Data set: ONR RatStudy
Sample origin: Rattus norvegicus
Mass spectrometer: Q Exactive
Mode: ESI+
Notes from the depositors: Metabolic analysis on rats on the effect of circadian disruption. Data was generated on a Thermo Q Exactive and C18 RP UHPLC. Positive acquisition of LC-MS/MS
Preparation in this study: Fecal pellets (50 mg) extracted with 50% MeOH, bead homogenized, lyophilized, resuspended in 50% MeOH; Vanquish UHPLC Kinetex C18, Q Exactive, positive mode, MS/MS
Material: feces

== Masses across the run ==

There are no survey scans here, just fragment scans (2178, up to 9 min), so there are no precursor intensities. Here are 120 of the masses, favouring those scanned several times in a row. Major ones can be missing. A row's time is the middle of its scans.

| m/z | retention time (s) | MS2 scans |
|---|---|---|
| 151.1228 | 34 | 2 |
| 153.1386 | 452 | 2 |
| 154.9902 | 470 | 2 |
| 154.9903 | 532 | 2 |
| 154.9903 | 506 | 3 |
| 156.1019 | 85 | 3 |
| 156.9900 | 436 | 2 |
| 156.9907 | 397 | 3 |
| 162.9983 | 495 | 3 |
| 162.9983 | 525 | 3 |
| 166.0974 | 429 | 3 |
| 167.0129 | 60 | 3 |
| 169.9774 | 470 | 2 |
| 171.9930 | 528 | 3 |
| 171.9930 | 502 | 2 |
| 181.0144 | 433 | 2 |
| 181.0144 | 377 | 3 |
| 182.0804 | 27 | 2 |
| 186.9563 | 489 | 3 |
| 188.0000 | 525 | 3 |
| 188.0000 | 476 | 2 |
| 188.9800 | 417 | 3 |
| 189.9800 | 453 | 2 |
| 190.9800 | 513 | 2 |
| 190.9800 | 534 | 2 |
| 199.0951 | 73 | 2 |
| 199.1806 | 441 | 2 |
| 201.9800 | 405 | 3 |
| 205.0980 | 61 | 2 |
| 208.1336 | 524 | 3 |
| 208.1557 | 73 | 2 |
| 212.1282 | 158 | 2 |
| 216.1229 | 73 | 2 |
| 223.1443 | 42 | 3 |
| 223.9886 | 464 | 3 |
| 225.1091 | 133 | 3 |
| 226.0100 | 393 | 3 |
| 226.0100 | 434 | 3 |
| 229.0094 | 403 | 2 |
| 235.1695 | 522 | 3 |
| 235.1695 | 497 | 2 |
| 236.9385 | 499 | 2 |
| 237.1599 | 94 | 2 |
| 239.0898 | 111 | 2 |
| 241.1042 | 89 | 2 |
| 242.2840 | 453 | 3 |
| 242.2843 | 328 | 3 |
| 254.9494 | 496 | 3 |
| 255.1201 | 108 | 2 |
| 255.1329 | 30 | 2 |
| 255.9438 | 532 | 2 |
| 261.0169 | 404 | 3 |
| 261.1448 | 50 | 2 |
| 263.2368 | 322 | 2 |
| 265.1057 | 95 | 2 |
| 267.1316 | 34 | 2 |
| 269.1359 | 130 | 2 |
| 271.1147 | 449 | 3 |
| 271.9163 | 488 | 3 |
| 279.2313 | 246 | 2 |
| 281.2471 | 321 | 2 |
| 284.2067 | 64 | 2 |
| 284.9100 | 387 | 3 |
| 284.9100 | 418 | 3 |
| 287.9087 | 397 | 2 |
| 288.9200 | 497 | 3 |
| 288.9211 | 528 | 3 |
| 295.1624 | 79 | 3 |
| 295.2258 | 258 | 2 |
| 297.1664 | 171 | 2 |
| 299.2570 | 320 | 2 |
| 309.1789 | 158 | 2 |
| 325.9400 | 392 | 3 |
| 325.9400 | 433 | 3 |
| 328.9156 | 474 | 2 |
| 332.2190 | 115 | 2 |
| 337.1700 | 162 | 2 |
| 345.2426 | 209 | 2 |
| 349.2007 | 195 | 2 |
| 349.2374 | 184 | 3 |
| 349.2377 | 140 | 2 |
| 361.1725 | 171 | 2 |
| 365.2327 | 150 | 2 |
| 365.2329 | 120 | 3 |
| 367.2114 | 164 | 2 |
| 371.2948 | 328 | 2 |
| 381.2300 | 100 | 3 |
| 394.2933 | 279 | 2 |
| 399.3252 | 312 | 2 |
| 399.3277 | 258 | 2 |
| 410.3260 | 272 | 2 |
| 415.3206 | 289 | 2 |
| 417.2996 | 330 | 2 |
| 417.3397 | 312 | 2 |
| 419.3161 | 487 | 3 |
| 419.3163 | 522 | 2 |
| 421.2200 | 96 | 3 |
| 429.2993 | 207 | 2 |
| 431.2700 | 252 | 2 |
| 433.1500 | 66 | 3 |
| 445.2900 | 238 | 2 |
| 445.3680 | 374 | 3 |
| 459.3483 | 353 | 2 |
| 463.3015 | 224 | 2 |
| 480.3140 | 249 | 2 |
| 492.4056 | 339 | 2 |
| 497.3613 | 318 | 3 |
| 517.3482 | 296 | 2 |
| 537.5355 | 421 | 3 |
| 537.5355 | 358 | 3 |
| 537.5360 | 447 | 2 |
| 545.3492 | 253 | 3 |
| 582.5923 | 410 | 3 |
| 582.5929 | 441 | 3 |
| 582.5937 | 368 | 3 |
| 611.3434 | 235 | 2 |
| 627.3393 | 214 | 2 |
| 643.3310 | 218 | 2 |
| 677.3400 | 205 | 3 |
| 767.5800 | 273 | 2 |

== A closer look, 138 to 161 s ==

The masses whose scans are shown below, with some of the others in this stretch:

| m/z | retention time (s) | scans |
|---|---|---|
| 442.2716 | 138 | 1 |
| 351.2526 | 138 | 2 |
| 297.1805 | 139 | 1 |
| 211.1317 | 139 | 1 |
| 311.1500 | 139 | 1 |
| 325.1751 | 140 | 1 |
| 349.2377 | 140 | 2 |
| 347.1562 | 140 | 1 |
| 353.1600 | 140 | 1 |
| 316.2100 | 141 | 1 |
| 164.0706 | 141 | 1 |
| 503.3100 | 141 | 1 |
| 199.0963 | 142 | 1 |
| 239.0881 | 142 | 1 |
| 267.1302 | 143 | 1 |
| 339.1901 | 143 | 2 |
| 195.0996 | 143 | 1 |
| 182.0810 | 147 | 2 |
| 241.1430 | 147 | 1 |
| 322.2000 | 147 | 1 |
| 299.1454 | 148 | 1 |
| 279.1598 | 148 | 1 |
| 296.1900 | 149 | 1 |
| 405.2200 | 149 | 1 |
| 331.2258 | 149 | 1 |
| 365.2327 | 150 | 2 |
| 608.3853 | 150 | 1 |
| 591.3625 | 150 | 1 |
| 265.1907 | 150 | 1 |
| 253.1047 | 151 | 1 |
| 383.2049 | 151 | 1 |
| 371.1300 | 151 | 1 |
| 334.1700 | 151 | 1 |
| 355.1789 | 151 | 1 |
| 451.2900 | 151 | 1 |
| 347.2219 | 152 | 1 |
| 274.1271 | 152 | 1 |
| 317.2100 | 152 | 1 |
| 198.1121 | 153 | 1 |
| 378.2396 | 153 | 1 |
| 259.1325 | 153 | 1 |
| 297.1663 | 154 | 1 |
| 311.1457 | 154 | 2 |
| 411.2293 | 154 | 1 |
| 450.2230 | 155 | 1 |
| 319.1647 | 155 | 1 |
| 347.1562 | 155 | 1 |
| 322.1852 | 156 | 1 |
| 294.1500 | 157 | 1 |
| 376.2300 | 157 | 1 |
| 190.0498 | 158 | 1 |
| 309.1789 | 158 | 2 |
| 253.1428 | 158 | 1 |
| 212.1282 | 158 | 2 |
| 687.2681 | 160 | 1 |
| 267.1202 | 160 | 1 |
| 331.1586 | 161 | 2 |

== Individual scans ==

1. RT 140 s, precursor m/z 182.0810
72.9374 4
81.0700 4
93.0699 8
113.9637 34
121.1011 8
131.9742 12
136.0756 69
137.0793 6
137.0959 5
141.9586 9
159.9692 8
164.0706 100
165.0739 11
Ion C9H12NO3+, likely [M+H]+ of C9H11NO3; structure open. Confidence 0.89.
Fragment ions:
164.0706 = C9H10NO2+
136.0756 = C8H10NO+
93.0699 = C7H9+
81.0700 = C6H9+

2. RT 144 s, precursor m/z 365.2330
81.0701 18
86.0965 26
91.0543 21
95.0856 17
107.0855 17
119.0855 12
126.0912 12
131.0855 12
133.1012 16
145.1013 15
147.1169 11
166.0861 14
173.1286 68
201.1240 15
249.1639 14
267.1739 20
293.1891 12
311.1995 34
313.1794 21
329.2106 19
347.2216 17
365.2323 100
Neutral losses: H2O to 347.2216, 2 H2O to 329.2106. Small ions: 147.1169 C11H15+, 145.1013 C11H13+, 133.1012 C10H13+, 131.0855 C10H11+, 119.0855 C9H11+, 107.0855 C8H11+, 95.0856 C7H11+, 91.0543 C7H7+, 86.0965 C5H12N+, 81.0701 C6H9+. Often a marker: 91.0543 (benzyl or tropylium), 86.0965 (leucine or isoleucine immonium); isomers are possible.

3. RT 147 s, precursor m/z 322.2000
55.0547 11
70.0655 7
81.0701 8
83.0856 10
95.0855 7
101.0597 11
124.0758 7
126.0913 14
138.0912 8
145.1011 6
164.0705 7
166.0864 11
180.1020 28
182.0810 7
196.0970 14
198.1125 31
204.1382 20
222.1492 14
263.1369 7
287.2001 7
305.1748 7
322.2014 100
Best ion formula, uncertain: C18H28NO4+. Confidence 0.79.
Fragment ions:
322.2014 = precursor
305.1748 = C18H25O4+
222.1492 = C13H20NO2+
204.1382 = C13H18NO+
198.1125 = C10H16NO3+
196.0970 = C10H14NO3+
182.0810 = C9H12NO3+
180.1020 = C10H14NO2+
166.0864 = C9H12NO2+
164.0705 = C9H10NO2+
145.1011 = C11H13+
138.0912 = C8H12NO+
126.0913 = C7H12NO+
124.0758 = C7H10NO+
101.0597 = C5H9O2+
95.0855 = C7H11+
83.0856 = C6H11+
81.0701 = C6H9+
70.0655 = C4H8N+
55.0547 = C4H7+

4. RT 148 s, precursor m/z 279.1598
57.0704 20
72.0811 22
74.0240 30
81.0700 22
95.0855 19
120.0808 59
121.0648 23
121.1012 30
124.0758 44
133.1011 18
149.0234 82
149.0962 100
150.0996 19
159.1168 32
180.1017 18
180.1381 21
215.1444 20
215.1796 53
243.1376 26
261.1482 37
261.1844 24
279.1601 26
Neutral losses: H2O to 261.1482, 2 H2O to 243.1376, CH2O2 + H2O to 215.1444, C6H10O4 to 133.1011. Small ions: 159.1168 C12H15+, 133.1011 C10H13+, 120.0808 C8H10N+, 95.0855 C7H11+, 81.0700 C6H9+, 74.0240 C2H4NO2+, 72.0811 C4H10N+, 57.0704 C4H9+. Often a marker: 120.0808 (phenylalanine immonium); isomers are possible.

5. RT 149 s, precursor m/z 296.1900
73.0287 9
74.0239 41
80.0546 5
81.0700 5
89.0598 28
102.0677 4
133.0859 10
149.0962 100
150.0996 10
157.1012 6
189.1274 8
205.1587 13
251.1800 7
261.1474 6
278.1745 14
Small ions: 89.0598 C4H9O2+, 74.0239 C2H4NO2+, 73.0287 C3H5O2+. Often a marker: 89.0598 (polyethylene glycol unit); isomers are possible.

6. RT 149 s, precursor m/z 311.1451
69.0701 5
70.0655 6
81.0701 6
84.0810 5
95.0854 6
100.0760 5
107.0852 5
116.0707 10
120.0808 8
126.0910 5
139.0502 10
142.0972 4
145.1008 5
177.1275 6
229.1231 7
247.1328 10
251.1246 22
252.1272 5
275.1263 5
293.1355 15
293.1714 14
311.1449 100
Neutral losses: H2O to 293.1355, C2H4O2 to 251.1246. Small ions: 145.1008 C11H13+, 116.0707 C5H10NO2+, 107.0852 C8H11+, 100.0760 C5H10NO+, 95.0854 C7H11+, 84.0810 C5H10N+, 81.0701 C6H9+, 70.0655 C4H8N+, 69.0701 C5H9+. Often a marker: 84.0810 (lysine or pipecolate immonium), 70.0655 (proline immonium); isomers are possible.

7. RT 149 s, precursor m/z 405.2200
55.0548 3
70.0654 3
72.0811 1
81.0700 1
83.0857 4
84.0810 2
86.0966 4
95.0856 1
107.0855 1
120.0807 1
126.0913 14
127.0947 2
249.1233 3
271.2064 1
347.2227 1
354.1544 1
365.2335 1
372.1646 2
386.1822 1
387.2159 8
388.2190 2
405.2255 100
Small ions: 120.0807 C8H10N+, 107.0855 C8H11+, 95.0856 C7H11+, 86.0966 C5H12N+, 84.0810 C5H10N+, 83.0857 C6H11+, 81.0700 C6H9+, 72.0811 C4H10N+, 70.0654 C4H8N+, 55.0548 C4H7+. Often a marker: 86.0966 (leucine or isoleucine immonium), 70.0654 (proline immonium); isomers are possible.

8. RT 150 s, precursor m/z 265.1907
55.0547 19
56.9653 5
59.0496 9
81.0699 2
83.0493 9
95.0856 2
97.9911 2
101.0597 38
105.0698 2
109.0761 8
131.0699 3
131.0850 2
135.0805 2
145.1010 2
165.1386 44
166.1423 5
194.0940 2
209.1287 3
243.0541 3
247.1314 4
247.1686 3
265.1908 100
Candidate ion formulas, none certain: C15H25N2O2+ 0.35. Small ions: 165.1386 C10H17N2+, 145.1010 C11H13+, 131.0850 C10H11+, 109.0761 C6H9N2+, 95.0856 C7H11+, 59.0496 C3H7O+, 55.0547 C4H7+.

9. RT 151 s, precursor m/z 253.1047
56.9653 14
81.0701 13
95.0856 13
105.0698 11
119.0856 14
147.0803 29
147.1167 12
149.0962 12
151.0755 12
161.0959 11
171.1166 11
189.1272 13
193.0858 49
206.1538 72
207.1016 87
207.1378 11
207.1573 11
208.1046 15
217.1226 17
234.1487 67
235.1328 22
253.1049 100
Small ions: 95.0856 C7H11+, 81.0701 C6H9+.

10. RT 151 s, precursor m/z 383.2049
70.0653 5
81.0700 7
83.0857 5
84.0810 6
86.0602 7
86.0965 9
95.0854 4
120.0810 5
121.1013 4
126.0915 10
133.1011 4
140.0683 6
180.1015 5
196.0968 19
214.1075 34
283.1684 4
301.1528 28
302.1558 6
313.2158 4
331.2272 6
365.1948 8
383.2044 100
Neutral losses: H2O to 365.1948. Small ions: 133.1011 C10H13+, 120.0810 C8H10N+, 95.0854 C7H11+, 86.0965 C5H12N+, 86.0602 C4H8NO+, 84.0810 C5H10N+, 83.0857 C6H11+, 81.0700 C6H9+, 70.0653 C4H8N+. Often a marker: 86.0965 (leucine or isoleucine immonium), 84.0810 (lysine or pipecolate immonium), 70.0653 (proline immonium); isomers are possible.

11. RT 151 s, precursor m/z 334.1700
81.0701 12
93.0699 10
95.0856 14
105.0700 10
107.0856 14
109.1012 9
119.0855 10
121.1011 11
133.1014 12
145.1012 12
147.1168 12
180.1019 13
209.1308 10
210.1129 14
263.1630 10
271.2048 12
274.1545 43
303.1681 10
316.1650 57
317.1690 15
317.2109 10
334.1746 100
Small ions: 147.1168 C11H15+, 145.1012 C11H13+, 133.1014 C10H13+, 119.0855 C9H11+, 109.1012 C8H13+, 107.0856 C8H11+, 105.0700 C8H9+, 95.0856 C7H11+, 93.0699 C7H9+, 81.0701 C6H9+.

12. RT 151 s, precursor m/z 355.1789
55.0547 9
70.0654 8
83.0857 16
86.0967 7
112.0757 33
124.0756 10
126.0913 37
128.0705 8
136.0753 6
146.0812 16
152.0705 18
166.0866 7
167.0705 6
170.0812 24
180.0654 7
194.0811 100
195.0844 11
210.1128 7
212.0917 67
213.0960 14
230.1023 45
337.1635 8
Small ions: 146.0812 C6H12NO3+, 86.0967 C5H12N+, 83.0857 C6H11+, 70.0654 C4H8N+, 55.0547 C4H7+.

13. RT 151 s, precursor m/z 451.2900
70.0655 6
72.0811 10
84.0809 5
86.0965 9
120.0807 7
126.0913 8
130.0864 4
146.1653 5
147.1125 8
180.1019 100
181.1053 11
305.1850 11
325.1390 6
Small ions: 147.1125 C6H15N2O2+, 120.0807 C8H10N+, 86.0965 C5H12N+, 72.0811 C4H10N+, 70.0655 C4H8N+.

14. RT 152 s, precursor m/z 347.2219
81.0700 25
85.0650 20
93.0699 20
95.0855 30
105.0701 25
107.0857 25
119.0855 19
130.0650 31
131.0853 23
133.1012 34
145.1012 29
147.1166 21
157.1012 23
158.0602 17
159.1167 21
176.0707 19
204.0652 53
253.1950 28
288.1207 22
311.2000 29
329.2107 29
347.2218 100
Neutral losses: H2O to 329.2107, 2 H2O to 311.2000. Small ions: 159.1167 C12H15+, 157.1012 C12H13+, 147.1166 C11H15+, 145.1012 C11H13+, 133.1012 C10H13+, 131.0853 C10H11+, 130.0650 C9H8N+, 119.0855 C9H11+, 107.0857 C8H11+, 105.0701 C8H9+, 95.0855 C7H11+, 93.0699 C7H9+, 81.0700 C6H9+. Often a marker: 130.0650 (indole methylene); isomers are possible.

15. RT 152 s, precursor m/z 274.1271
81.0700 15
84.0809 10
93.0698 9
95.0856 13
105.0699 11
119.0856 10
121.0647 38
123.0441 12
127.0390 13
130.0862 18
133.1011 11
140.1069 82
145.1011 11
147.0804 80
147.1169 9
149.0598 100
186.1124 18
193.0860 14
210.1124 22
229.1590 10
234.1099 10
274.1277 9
Best ion formula, uncertain: C12H20NO6+. Confidence 0.69.
Fragment ions:
274.1277 = precursor
210.1124 = C11H16NO3+
193.0860 = C11H13O3+
186.1124 = C9H16NO3+
149.0598 = C9H9O2+
147.1169 = C11H15+
147.0804 = C10H11O+
145.1011 = C11H13+
140.1069 = C8H14NO+
133.1011 = C10H13+
130.0862 = C6H12NO2+
127.0390 = C6H7O3+
123.0441 = C7H7O2+
121.0647 = C8H9O+
119.0856 = C9H11+
105.0699 = C8H9+
95.0856 = C7H11+
93.0698 = C7H9+
84.0809 = C5H10N+
81.0700 = C6H9+

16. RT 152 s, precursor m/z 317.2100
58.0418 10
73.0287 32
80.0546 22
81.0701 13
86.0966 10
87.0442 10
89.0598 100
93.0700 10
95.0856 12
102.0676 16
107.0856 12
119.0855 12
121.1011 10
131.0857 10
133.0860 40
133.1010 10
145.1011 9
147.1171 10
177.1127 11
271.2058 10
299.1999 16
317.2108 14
Neutral losses: H2O to 299.1999, CH2O2 to 271.2058. Small ions: 147.1171 C11H15+, 145.1011 C11H13+, 133.1010 C10H13+, 131.0857 C10H11+, 119.0855 C9H11+, 107.0856 C8H11+, 95.0856 C7H11+, 93.0700 C7H9+, 89.0598 C4H9O2+, 87.0442 C4H7O2+, 86.0966 C5H12N+, 81.0701 C6H9+, 73.0287 C3H5O2+. Often a marker: 89.0598 (polyethylene glycol unit); isomers are possible.

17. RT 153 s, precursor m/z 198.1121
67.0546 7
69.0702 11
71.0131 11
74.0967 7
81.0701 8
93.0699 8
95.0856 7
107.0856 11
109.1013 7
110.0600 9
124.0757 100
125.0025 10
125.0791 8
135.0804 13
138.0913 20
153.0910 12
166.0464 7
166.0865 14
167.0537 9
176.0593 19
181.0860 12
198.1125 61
Ion C10H16NO3+, likely [M+H]+ of C10H15NO3; structure open. Confidence 0.75.
Ranked candidates for C10H15NO3 [M+H]+:
2-Carbomethoxytropinone, COC(=O)C1C(=O)CC2CCC1N2C, p=7%
3-acetyl-5-methoxy-1,4,5-trimethylpyrrol-2-one, COC1(C)C(C)=C(C(C)=O)C(=O)N1C, p=4%
none of these, p=89%
Fragment ions:
198.1125 = precursor
181.0860 = C10H13O3+
166.0865 = C9H12NO2+
153.0910 = C9H13O2+
138.0913 = C8H12NO+
135.0804 = C9H11O+
124.0757 = C7H10NO+
110.0600 = C6H8NO+
109.1013 = C8H13+
107.0856 = C8H11+
95.0856 = C7H11+
93.0699 = C7H9+
81.0701 = C6H9+
74.0967 = C4H12N+
71.0131 = C3H3O2+
69.0702 = C5H9+
67.0546 = C5H7+

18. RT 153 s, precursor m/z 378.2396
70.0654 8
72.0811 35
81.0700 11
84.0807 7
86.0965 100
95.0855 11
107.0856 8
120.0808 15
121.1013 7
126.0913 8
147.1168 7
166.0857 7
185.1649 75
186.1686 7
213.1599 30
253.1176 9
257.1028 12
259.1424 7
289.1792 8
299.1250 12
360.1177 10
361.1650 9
Tentatively Ile-Val-Phe, CCC(C)C(N)C(=O)NC(C(=O)NC(Cc1ccccc1)C(=O)O)C(C)C or a related isomer (C20H31N3O4, [M+H]+). Confidence 0.52. Likely class: Polypeptides.
Ranked candidates for C20H31N3O4 [M+H]+:
Ile-Val-Phe, CCC(C)C(N)C(=O)NC(C(=O)NC(Cc1ccccc1)C(=O)O)C(C)C, p=44%
Leu-Val-Phe, CC(C)CC(N)C(=O)NC(C(=O)NC(Cc1ccccc1)C(=O)O)C(C)C, p=4%
Val-Ile-Phe, CCC(C)C(NC(=O)C(N)C(C)C)C(=O)NC(Cc1ccccc1)C(=O)O, p=3%
none of these, p=49%
Fragment ions:
289.1792 = C18H25O3+
259.1424 = C15H19N2O2+
253.1176 = C12H17N2O4+
213.1599 = C11H21N2O2+
185.1649 = C10H21N2O+
166.0857 = C9H12NO2+
147.1168 = C11H15+
126.0913 = C7H12NO+
120.0808 = C8H10N+
107.0856 = C8H11+
95.0855 = C7H11+
86.0965 = C5H12N+
84.0807 = C5H10N+
81.0700 = C6H9+
72.0811 = C4H10N+
70.0654 = C4H8N+

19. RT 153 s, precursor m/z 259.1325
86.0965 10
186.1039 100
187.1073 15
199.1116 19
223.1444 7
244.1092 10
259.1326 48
Ion C16H19O3+, likely [M+H]+ of C16H18O3; structure open. Confidence 0.81.
Fragment ions:
259.1326 = precursor
199.1116 = C14H15O+
186.1039 = C13H14O+•

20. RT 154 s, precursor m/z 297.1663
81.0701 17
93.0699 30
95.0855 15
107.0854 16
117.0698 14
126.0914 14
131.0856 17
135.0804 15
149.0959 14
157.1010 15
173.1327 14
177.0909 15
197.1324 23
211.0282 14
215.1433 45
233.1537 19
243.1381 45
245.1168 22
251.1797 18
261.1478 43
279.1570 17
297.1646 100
Neutral losses: H2O to 279.1570. Small ions: 173.1327 C13H17+, 157.1010 C12H13+, 131.0856 C10H11+, 117.0698 C9H9+, 107.0854 C8H11+, 95.0855 C7H11+, 93.0699 C7H9+, 81.0701 C6H9+.

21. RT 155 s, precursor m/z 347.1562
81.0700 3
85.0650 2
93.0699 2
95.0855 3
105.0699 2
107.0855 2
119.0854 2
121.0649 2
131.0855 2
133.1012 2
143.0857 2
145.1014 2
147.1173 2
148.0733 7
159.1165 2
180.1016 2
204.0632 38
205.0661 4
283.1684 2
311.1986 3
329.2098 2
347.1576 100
Small ions: 145.1014 C11H13+, 133.1012 C10H13+, 131.0855 C10H11+, 119.0854 C9H11+, 107.0855 C8H11+, 105.0699 C8H9+, 95.0855 C7H11+, 81.0700 C6H9+.

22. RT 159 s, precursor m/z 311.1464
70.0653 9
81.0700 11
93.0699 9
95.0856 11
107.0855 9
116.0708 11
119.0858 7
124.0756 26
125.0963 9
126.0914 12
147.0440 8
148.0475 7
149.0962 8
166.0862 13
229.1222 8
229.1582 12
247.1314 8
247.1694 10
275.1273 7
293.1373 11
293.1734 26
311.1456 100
Neutral losses: H2O to 293.1373, CH2O2 + H2O to 247.1314. Small ions: 119.0858 C9H11+, 116.0708 C5H10NO2+, 107.0855 C8H11+, 95.0856 C7H11+, 93.0699 C7H9+, 81.0700 C6H9+, 70.0653 C4H8N+. Often a marker: 70.0653 (proline immonium); isomers are possible.

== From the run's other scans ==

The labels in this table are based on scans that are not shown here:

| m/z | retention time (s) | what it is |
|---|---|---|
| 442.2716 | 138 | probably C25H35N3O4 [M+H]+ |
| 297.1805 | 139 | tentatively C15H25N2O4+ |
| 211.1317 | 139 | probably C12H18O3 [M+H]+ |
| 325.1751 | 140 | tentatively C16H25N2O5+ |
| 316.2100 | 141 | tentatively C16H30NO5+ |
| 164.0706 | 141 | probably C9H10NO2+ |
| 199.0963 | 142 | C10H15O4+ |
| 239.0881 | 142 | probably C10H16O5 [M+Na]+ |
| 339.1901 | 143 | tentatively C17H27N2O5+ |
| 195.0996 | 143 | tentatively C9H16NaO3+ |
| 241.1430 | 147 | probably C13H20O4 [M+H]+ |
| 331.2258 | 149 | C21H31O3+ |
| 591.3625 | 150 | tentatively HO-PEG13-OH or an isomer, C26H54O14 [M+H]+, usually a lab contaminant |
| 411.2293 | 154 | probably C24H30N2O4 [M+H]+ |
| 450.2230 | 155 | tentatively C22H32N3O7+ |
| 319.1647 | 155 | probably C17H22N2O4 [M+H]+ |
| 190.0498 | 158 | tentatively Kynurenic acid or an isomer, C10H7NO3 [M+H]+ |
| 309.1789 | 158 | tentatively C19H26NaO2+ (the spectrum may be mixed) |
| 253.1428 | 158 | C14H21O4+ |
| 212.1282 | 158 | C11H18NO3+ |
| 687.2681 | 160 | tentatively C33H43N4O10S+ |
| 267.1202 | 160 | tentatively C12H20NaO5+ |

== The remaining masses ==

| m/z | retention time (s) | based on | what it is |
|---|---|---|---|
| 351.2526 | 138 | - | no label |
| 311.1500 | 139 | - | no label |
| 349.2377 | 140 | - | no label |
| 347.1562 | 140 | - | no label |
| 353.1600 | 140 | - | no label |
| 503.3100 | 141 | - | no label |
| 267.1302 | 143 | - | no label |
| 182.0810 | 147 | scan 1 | probably C9H11NO3 [M+H]+ |
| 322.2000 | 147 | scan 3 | tentatively C18H28NO4+ |
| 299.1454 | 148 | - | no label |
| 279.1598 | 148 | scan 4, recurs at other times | no label (perhaps background, or a peak's tail) |
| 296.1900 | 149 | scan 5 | no label |
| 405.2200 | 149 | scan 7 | no label |
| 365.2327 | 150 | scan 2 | no label |
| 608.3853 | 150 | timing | probably [M+NH4]+ of the molecule that gives 591.3625 (tentatively HO-PEG13-OH or an isomer), usually a lab contaminant |
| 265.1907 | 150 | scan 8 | no label |
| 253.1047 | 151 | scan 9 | no label |
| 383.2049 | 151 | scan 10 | no label |
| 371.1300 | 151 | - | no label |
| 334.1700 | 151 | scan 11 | no label |
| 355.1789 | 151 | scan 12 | no label |
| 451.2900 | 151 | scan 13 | no label |
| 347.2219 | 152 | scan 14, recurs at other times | no label (perhaps background, or a peak's tail) |
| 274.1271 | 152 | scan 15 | tentatively C12H20NO6+ |
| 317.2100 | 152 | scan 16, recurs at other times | no label (perhaps background, or a peak's tail) |
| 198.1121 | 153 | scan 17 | probably C10H15NO3 [M+H]+ |
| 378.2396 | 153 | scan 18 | tentatively Ile-Val-Phe or an isomer, C20H31N3O4 [M+H]+ |
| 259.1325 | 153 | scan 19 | probably C16H18O3 [M+H]+ |
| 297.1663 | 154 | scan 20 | no label |
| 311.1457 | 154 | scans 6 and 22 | no label |
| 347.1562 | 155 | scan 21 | no label |
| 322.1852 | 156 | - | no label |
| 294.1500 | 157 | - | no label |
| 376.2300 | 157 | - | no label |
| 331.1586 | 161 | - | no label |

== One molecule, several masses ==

- At 150 s, 2 masses probably come from one molecule, tentatively HO-PEG13-OH or an isomer (C26H54O14), usually a lab contaminant: 591.3625 [M+H]+ and 608.3853 [M+NH4]+.